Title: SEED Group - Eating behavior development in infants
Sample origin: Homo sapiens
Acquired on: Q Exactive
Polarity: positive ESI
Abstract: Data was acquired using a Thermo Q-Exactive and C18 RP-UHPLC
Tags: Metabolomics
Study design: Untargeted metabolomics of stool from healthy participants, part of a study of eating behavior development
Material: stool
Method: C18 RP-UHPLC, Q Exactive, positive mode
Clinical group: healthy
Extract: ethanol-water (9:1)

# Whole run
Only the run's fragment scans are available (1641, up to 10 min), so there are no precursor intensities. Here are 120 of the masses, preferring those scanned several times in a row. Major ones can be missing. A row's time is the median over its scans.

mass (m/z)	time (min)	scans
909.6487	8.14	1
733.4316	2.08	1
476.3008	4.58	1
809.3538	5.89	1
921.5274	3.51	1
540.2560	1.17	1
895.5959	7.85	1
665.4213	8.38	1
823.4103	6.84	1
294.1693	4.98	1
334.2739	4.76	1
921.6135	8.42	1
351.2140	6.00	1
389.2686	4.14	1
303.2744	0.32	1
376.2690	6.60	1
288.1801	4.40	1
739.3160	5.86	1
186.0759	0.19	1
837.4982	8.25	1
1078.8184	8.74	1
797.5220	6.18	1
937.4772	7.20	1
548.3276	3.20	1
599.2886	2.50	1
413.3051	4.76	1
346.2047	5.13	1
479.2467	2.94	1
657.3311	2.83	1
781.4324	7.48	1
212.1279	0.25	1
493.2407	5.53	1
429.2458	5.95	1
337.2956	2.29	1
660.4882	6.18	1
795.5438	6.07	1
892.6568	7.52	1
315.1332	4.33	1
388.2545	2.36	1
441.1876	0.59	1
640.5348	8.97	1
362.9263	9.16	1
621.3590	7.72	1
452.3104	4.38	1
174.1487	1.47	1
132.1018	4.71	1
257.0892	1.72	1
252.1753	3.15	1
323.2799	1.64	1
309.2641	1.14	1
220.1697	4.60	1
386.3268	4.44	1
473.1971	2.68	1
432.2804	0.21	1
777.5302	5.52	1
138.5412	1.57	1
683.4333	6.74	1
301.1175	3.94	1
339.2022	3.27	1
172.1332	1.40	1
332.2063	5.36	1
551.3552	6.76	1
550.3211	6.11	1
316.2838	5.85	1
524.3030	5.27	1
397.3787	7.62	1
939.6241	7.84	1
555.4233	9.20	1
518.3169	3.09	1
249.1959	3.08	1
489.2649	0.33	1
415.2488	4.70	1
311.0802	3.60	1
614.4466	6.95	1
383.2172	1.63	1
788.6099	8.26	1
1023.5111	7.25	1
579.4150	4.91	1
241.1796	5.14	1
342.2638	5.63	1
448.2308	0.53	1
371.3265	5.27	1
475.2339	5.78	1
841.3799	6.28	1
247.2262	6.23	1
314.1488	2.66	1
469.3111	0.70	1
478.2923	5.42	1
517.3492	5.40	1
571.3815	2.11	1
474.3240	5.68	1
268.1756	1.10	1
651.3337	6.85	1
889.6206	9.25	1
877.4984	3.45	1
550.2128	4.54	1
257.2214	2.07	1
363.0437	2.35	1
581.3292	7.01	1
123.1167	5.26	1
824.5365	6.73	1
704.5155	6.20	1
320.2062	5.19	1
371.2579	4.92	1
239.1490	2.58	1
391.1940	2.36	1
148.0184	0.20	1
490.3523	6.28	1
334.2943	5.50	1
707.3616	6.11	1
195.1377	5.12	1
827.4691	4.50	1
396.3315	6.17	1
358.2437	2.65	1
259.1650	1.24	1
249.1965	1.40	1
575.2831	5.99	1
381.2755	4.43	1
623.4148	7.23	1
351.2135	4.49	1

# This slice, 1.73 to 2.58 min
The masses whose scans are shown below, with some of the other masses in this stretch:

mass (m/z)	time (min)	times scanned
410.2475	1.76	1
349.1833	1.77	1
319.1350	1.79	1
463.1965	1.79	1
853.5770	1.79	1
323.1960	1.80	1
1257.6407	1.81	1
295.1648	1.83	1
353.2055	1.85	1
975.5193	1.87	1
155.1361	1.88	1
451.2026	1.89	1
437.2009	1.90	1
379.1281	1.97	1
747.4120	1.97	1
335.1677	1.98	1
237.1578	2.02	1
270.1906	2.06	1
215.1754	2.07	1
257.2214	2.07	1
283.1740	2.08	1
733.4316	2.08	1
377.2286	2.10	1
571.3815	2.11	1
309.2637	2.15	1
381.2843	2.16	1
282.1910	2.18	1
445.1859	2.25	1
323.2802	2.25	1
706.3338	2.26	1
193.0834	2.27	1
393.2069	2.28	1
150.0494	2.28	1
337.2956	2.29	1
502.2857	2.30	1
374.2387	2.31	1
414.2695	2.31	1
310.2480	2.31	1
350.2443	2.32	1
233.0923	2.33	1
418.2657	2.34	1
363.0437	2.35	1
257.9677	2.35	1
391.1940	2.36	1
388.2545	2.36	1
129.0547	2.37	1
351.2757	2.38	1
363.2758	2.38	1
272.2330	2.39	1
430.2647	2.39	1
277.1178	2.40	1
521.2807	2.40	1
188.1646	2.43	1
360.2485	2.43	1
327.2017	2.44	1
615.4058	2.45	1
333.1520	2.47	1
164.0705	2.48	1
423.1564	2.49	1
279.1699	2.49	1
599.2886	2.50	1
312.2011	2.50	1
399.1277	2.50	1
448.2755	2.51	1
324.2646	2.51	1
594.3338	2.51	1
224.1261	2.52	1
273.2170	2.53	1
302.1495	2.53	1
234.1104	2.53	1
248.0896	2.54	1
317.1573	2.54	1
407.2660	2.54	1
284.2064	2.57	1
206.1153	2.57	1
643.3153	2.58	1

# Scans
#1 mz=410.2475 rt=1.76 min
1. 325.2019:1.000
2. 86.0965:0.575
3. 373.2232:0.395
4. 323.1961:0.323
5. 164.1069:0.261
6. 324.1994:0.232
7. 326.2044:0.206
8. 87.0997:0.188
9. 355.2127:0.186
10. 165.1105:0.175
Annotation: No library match. No confident formula. Small ions: 86.0965 C5H12N+.

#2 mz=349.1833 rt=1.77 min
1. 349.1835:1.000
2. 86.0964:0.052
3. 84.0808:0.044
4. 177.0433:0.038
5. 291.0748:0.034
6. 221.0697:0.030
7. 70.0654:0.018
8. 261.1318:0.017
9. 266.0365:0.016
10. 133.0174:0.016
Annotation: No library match. No confident formula. Small ions: 86.0964 C5H12N+, 84.0808 C5H10N+, 70.0654 C4H8N+.

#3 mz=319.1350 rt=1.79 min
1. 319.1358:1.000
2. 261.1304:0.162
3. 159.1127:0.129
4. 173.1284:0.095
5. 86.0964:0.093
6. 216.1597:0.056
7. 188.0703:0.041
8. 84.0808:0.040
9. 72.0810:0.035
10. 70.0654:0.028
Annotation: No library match. No confident formula. Small ions: 86.0964 C5H12N+, 84.0808 C5H10N+, 72.0810 C4H10N+, 70.0654 C4H8N+.

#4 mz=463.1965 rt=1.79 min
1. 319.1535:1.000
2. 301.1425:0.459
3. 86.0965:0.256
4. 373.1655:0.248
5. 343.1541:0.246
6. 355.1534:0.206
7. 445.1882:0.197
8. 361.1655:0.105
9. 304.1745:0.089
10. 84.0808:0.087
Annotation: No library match. No confident formula. Losses from the precursor: C6H10O5 to 301.1425. Small ions: 86.0965 C5H12N+, 84.0808 C5H10N+.

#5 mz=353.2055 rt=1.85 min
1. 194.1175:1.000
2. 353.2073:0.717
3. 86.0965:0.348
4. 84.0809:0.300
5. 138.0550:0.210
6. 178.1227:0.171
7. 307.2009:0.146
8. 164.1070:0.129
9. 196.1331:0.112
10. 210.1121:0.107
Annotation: Tentative composition C18H29N2O5+. Estimated probability 0.78.
Peaks:
  84.0809 = C5H10N+
  86.0965 = C5H12N+
  138.0550 = C7H8NO2+
  164.1070 = C10H14NO+ loss of C8H15NO4
  178.1227 = C11H16NO+ loss of C7H13NO4
  194.1175 = C11H16NO2+ loss of C7H13NO3
  196.1331 = C11H18NO2+ loss of C7H11NO3
  210.1121 = C11H16NO3+ loss of C7H13NO2
  307.2009 = C17H27N2O3+ loss of CH2O2
  353.2073 = C18H29N2O5+ precursor

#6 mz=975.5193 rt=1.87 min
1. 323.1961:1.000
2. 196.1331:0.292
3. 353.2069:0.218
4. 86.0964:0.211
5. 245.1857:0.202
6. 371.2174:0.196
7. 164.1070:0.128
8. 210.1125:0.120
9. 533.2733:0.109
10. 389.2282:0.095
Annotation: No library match. No confident formula. Small ions: 164.1070 C10H14NO+, 86.0964 C5H12N+.

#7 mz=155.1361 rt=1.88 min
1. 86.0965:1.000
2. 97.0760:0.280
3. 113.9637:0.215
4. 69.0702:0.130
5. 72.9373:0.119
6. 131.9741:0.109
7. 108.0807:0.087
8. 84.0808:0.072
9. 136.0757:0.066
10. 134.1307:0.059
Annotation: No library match. No confident formula.

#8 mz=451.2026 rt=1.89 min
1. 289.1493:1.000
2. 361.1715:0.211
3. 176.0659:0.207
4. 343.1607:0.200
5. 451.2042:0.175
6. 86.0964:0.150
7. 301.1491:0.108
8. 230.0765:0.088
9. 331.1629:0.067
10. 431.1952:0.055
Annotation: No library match. Ranked ion formulas (unconfirmed): C19H36N2O6PS+, score 0.20. Losses from the precursor: C6H10O5 to 289.1493. Small ions: 86.0964 C5H12N+.

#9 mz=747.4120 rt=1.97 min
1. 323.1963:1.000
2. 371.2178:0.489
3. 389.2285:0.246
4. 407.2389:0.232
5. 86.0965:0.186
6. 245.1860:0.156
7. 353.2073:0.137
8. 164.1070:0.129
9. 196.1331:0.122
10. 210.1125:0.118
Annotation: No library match. No confident formula. Small ions: 164.1070 C10H14NO+, 86.0965 C5H12N+.

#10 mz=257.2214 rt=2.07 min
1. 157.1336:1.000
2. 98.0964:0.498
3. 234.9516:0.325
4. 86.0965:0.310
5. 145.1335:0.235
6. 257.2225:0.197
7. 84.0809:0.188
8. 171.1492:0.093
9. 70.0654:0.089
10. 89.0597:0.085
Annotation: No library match. No confident formula. Small ions: 157.1336 C8H17N2O+, 145.1335 C7H17N2O+, 98.0964 C6H12N+, 89.0597 C4H9O2+, 86.0965 C5H12N+, 84.0809 C5H10N+, 70.0654 C4H8N+.

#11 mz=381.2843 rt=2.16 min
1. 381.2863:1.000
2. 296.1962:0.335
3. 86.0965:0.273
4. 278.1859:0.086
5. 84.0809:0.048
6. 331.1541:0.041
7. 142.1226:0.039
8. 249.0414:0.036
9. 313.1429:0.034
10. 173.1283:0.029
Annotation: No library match. No confident formula. Small ions: 142.1226 C8H16NO+, 86.0965 C5H12N+, 84.0809 C5H10N+.

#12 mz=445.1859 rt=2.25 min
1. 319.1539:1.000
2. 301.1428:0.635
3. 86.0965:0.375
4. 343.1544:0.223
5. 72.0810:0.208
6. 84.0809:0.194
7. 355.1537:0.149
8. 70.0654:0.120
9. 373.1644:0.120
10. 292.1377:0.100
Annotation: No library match. No confident formula. Small ions: 86.0965 C5H12N+, 84.0809 C5H10N+, 72.0810 C4H10N+, 70.0654 C4H8N+.

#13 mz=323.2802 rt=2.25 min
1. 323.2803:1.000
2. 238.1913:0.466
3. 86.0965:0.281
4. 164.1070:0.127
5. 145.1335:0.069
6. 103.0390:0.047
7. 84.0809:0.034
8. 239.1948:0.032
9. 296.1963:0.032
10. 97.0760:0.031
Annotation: Tentative composition C18H35N4O+. Estimated probability 0.53.
Peaks:
  84.0809 = C5H10N+
  86.0965 = C5H12N+
  97.0760 = C5H9N2+
  145.1335 = C7H17N2O+ loss of C11H18N2
  164.1070 = C10H14NO+ loss of C8H21N3
  238.1913 = C13H24N3O+ loss of C5H11N
  323.2803 = C18H35N4O+ precursor

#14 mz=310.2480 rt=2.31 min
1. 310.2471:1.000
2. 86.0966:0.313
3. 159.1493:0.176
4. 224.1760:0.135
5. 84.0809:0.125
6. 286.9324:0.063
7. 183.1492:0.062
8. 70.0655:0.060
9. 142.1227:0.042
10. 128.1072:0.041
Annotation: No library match. Ranked ion formulas (unconfirmed): C17H32N3O2+, score 0.27. Small ions: 159.1493 C8H19N2O+, 142.1227 C8H16NO+, 128.1072 C7H14NO+, 86.0966 C5H12N+, 84.0809 C5H10N+, 70.0655 C4H8N+.

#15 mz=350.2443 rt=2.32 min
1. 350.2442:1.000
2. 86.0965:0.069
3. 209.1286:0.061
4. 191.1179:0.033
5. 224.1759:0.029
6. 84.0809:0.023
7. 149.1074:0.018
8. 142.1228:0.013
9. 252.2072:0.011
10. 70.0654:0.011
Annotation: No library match. Ranked ion formulas (unconfirmed): C19H32N3O3+, score 0.31. Small ions: 149.1074 C9H13N2+, 142.1228 C8H16NO+, 86.0965 C5H12N+, 84.0809 C5H10N+, 70.0654 C4H8N+.

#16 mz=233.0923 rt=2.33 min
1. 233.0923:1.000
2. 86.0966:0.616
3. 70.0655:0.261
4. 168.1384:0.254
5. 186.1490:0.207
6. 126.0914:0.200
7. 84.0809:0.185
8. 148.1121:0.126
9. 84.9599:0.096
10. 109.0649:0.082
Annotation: Tentative composition C12H13N2O3+. Another ion of the same compound would help confirm this.

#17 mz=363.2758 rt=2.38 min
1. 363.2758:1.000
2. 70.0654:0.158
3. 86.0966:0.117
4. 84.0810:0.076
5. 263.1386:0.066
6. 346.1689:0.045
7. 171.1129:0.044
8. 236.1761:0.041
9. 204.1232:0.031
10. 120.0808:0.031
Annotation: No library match. No confident formula. Small ions: 171.1129 C8H15N2O2+, 120.0808 C8H10N+, 86.0966 C5H12N+, 84.0810 C5H10N+, 70.0654 C4H8N+.

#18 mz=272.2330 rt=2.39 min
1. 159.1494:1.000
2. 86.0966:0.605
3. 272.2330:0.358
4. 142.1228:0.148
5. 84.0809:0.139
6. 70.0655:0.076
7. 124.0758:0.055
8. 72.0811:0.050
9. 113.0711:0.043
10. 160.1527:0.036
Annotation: C14H30N3O2+; most likely C14H29N3O2 as [M+H]+. No structure assigned. Estimated probability 0.83.
Peaks:
  70.0655 = C4H8N+
  72.0811 = C4H10N+
  84.0809 = C5H10N+ loss of C9H20N2O2
  86.0966 = C5H12N+ loss of C9H18N2O2
  113.0711 = C5H9N2O+ loss of C9H21NO
  124.0758 = C7H10NO+
  142.1228 = C8H16NO+ loss of C6H14N2O
  159.1494 = C8H19N2O+ loss of C6H11NO
  272.2330 = C14H30N3O2+ precursor

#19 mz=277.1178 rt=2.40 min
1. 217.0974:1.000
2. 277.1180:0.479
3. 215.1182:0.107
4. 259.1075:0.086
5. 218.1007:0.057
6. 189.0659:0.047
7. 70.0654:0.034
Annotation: C14H17N2O4+; most likely C14H16N2O4 as [M+H]+. No structure assigned. Estimated probability 0.91.
Peaks:
  189.0659 = C10H9N2O2+ loss of C4H8O2
  215.1182 = C13H15N2O+ loss of CH2O3
  217.0974 = C12H13N2O2+ loss of C2H4O2
  259.1075 = C14H15N2O3+ loss of H2O
  277.1180 = C14H17N2O4+ precursor
Chance of each structure for C14H16N2O4 [M+H]+:
  O=C(O)CC1Nc2c(O)cccc2C(=O)N2CCCC12 (in silico), p=0.14
  none of these, p=0.86

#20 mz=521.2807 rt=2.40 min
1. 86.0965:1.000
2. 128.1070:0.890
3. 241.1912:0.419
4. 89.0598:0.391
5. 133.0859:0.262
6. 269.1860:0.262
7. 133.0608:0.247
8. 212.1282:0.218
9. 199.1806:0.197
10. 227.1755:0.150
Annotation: C22H41N4O10+; most likely C22H40N4O10 as [M+H]+. No structure assigned. Estimated probability 0.87.
Peaks:
  86.0965 = C5H12N+
  89.0598 = C4H9O2+
  128.1070 = C7H14NO+
  133.0608 = C4H9N2O3+
  199.1806 = C11H23N2O+
  212.1282 = C11H18NO3+
  227.1755 = C12H23N2O2+
  241.1912 = C13H25N2O2+
  269.1860 = C14H25N2O3+

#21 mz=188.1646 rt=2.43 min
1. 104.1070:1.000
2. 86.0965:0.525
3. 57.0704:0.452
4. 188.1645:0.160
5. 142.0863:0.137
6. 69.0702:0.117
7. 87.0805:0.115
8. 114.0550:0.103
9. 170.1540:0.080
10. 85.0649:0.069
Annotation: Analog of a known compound (CCCCC(=O)NC(CC(C)C)C(=O)O); mass difference -27.9949, -CO. Likely C10H21NO2, observed as [M+H]+. The formula is firmer than the structure.
Peaks:
  57.0704 = C4H9+ loss of C6H13NO2
  69.0702 = C5H9+ loss of C5H13NO2
  85.0649 = C5H9O+ loss of C5H13NO
  86.0965 = C5H12N+ loss of C5H10O2
  104.1070 = C5H14NO+ loss of C5H8O
  170.1540 = C10H20NO+ loss of H2O
  188.1645 = C10H22NO2+ precursor

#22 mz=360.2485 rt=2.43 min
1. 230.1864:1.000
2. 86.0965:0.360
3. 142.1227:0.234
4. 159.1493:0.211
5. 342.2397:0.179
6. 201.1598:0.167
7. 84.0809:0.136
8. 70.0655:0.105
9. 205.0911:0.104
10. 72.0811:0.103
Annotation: C17H34N3O5+; most likely C17H33N3O5 as [M+H]+. No structure assigned. Estimated probability 0.99.
Peaks:
  70.0655 = C4H8N+
  72.0811 = C4H10N+
  84.0809 = C5H10N+
  86.0965 = C5H12N+
  142.1227 = C8H16NO+
  159.1493 = C8H19N2O+
  201.1598 = C10H21N2O2+ loss of C7H13NO3
  230.1864 = C11H24N3O2+ loss of C6H10O3
  342.2397 = C17H32N3O4+ loss of H2O
Chance of each structure for C17H33N3O5 [M+H]+:
  CCC(=O)NCCCCCNC(=O)CCNC(=O)C(O)C(C)(C)CO (in silico), p=0.19
  none of these, p=0.81

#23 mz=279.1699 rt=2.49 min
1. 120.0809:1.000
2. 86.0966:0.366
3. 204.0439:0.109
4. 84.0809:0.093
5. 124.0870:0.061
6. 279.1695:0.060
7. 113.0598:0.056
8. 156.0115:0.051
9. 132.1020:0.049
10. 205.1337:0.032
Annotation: Formula C15H22N2O3, ion [M+H]+. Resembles H-Phe-Leu-OH (CC(C)CC(NC(=O)C(N)Cc1ccccc1)C(=O)O) but not peak for peak; possibly an isomer. Alternative with the same formula: Phenylalanylisoleucine (CCC(C)C(NC(=O)C(N)Cc1ccccc1)C(=O)O).
Peaks:
  84.0809 = C5H10N+ loss of C10H13NO3
  86.0966 = C5H12N+ loss of C10H11NO3
  120.0809 = C8H10N+ loss of C7H13NO3
  132.1020 = C6H14NO2+ loss of C9H9NO
  279.1695 = C15H23N2O3+ precursor

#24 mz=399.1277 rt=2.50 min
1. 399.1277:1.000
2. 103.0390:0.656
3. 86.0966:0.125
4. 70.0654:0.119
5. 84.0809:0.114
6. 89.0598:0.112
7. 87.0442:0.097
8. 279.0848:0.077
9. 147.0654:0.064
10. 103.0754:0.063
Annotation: Probably not a sample metabolite as such: magnesium adduct ion, MgC18H21N3O6+. Estimated probability 0.53.

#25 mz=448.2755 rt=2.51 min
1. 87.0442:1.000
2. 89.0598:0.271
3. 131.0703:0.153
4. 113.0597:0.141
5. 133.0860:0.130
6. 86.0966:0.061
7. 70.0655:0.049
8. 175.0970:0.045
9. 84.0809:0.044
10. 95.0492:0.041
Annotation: Tentative composition C18H42NO11+. Estimated probability 0.66.
Peaks:
  87.0442 = C4H7O2+
  89.0598 = C4H9O2+
  95.0492 = C6H7O+
  113.0597 = C6H9O2+
  131.0703 = C6H11O3+
  175.0970 = C8H15O4+

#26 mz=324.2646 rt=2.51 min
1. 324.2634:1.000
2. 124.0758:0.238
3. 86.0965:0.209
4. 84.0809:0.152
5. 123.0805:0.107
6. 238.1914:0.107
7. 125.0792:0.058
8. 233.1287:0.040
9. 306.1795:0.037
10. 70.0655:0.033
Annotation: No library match. Ranked ion formulas (unconfirmed): C18H34N3O2+, score 0.22. Small ions: 124.0758 C7H10NO+, 123.0805 C8H11O+, 86.0965 C5H12N+, 84.0809 C5H10N+, 70.0655 C4H8N+.

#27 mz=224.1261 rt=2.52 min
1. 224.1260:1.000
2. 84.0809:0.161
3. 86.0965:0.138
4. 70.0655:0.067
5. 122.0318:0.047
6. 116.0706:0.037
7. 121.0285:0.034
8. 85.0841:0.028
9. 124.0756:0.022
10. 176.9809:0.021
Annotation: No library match. No confident formula. Small ions: 116.0706 C5H10NO2+, 86.0965 C5H12N+, 84.0809 C5H10N+, 70.0655 C4H8N+.

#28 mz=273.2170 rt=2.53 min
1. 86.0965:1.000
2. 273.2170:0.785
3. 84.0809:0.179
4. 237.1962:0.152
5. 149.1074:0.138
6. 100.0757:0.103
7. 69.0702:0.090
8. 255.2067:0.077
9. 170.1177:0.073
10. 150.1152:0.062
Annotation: C14H29N2O3+; most likely C14H28N2O3 as [M+H]+. No structure assigned. Estimated probability 0.95.
Peaks:
  69.0702 = C5H9+
  84.0809 = C5H10N+ loss of C9H19NO3
  86.0965 = C5H12N+ loss of C9H17NO3
  100.0757 = C5H10NO+ loss of C9H19NO2
  149.1074 = C9H13N2+
  170.1177 = C9H16NO2+ loss of C5H13NO
  237.1962 = C14H25N2O+ loss of 2 H2O
  255.2067 = C14H27N2O2+ loss of H2O
  273.2170 = C14H29N2O3+ precursor
Chance of each structure for C14H28N2O3 [M+H]+:
  NCCCCCNC(=O)CCCCCCCC(=O)O (in silico), p=0.20
  none of these, p=0.80

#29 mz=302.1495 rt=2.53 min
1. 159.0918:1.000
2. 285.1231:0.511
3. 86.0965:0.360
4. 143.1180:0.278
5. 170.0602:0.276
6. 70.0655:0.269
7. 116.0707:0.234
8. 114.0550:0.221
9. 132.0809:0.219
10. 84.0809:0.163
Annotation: [M+H]+ of C16H19N3O3; probably trp-pro, NC(Cc1c[nH]c2ccccc12)C(=O)N1CCCC1C(=O)O or a near isomer. Estimated probability 0.78. Class: Carboxylic acids and derivatives.
Peaks:
  70.0655 = C4H8N+
  84.0809 = C5H10N+
  86.0965 = C5H12N+
  114.0550 = C5H8NO2+ loss of C11H12N2O
  116.0707 = C5H10NO2+ loss of C11H10N2O
  132.0809 = C9H10N+ loss of C7H10N2O3
  143.1180 = C7H15N2O+ loss of C9H5NO2
  159.0918 = C10H11N2+ loss of C6H9NO3
  170.0602 = C11H8NO+ loss of C5H12N2O2
  285.1231 = C16H17N2O3+ loss of NH3

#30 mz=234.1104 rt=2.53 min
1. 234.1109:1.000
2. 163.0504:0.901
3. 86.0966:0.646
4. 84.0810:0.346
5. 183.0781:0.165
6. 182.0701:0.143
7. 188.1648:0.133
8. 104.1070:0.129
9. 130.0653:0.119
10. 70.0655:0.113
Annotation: Tentative composition C11H17NNaO3+. Another ion of the same compound would help confirm this.

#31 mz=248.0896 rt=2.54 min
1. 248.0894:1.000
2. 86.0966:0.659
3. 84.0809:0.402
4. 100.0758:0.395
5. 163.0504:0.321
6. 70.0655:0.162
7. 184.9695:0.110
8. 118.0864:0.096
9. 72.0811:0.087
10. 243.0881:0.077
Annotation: Tentative composition C11H15NNaO4+. Estimated probability 0.57.
Peaks:
  70.0655 = C4H8N+ loss of C7H7NaO4
  72.0811 = C4H10N+ loss of C7H5NaO4
  84.0809 = C5H10N+ loss of C6H5NaO4
  86.0966 = C5H12N+ loss of C6H3NaO4
  100.0758 = C5H10NO+ loss of C6H5NaO3
  118.0864 = C5H12NO2+ loss of C6H3NaO2
  248.0894 = C11H15NNaO4+ precursor

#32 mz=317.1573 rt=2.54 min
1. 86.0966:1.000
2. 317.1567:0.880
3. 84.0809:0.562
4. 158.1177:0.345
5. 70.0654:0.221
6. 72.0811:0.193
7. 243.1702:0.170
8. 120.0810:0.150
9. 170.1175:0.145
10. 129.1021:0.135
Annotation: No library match. No confident formula. Small ions: 158.1177 C8H16NO2+, 120.0810 C8H10N+, 86.0966 C5H12N+, 84.0809 C5H10N+, 72.0811 C4H10N+, 70.0654 C4H8N+.

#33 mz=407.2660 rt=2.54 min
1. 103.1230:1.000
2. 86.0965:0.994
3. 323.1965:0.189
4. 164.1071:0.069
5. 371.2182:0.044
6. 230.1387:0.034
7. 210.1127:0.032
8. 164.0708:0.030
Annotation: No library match. No confident formula. Small ions: 164.1071 C10H14NO+, 103.1230 C5H15N2+, 86.0965 C5H12N+.

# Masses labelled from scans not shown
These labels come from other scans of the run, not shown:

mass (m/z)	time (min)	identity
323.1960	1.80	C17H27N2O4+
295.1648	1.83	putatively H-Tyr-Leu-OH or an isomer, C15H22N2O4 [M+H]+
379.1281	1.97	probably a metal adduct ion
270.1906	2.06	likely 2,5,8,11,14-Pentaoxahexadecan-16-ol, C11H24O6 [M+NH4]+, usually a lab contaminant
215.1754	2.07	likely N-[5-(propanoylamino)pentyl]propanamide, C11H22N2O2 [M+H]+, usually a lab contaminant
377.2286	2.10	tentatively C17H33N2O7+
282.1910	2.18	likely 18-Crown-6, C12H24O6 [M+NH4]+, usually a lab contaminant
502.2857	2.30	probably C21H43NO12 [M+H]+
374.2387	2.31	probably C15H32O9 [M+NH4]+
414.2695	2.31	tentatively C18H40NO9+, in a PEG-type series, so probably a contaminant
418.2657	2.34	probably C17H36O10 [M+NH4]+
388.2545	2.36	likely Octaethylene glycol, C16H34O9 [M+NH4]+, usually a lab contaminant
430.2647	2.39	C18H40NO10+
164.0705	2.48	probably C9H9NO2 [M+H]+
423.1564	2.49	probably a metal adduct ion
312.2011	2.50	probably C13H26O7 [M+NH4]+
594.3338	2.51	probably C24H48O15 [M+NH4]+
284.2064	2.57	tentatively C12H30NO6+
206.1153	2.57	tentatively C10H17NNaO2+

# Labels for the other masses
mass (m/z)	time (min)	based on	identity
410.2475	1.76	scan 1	unlabelled
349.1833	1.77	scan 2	unlabelled
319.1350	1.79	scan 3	unlabelled
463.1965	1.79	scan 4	unlabelled
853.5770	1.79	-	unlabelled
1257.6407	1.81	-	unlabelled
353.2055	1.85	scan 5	tentatively C18H29N2O5+
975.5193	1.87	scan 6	unlabelled
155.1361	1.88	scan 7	unlabelled
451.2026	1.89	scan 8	unlabelled
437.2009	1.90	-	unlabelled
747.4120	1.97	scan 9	unlabelled
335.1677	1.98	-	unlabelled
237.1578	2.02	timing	probably [M+Na]+ of the molecule that gives 215.1754 (likely N-[5-(propanoylamino)pentyl]propanamide), usually a lab contaminant
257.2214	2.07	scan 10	unlabelled
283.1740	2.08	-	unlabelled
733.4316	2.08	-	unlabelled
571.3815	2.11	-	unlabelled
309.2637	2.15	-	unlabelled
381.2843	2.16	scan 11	unlabelled
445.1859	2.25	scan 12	unlabelled
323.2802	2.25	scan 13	tentatively C18H35N4O+
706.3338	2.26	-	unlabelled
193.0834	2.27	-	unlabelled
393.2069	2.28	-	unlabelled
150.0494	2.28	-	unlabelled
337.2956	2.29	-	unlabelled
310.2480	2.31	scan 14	unlabelled
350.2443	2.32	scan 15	unlabelled
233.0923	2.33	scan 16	tentatively C12H13N2O3+
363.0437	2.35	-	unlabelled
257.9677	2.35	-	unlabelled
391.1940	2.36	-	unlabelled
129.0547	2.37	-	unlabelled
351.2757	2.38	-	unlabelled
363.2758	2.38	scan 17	unlabelled
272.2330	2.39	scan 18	probably C14H29N3O2 [M+H]+
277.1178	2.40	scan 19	probably C14H16N2O4 [M+H]+
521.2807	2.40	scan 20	probably C22H40N4O10 [M+H]+
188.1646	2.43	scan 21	probably C10H21NO2 [M+H]+
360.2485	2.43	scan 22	probably C17H33N3O5 [M+H]+
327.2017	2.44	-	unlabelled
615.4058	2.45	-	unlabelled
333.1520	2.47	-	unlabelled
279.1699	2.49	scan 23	tentatively H-Phe-Leu-OH or an isomer, C15H22N2O3 [M+H]+
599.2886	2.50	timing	probably [M+Na]+ of the molecule that gives 594.3338 (C24H48O15)
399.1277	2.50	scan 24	probably a magnesium adduct ion
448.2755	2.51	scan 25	tentatively C18H42NO11+
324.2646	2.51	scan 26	unlabelled
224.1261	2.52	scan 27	unlabelled
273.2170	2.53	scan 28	probably C14H28N2O3 [M+H]+
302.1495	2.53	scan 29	likely trp-pro or an isomer, C16H19N3O3 [M+H]+
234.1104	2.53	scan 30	tentatively C11H17NNaO3+
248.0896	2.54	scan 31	tentatively C11H15NNaO4+
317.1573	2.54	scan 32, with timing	probably [M+Na]+ of the molecule that gives 312.2011 (C13H26O7)
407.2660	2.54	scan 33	unlabelled
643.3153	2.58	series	probably an ethoxylated polymer, one of a series with steps of C2H4O

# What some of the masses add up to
- At 2.07 min, 2 masses probably come from one molecule, likely N-[5-(propanoylamino)pentyl]propanamide (C11H22N2O2), usually a lab contaminant: 215.1754 [M+H]+ and 237.1578 [M+Na]+.
- At 2.50 min, 2 masses probably come from one molecule, C13H26O7: 312.2011 [M+NH4]+ and 317.1573 [M+Na]+.
- At 2.51 min, 2 masses probably come from one molecule, C24H48O15: 594.3338 [M+NH4]+ and 599.2886 [M+Na]+.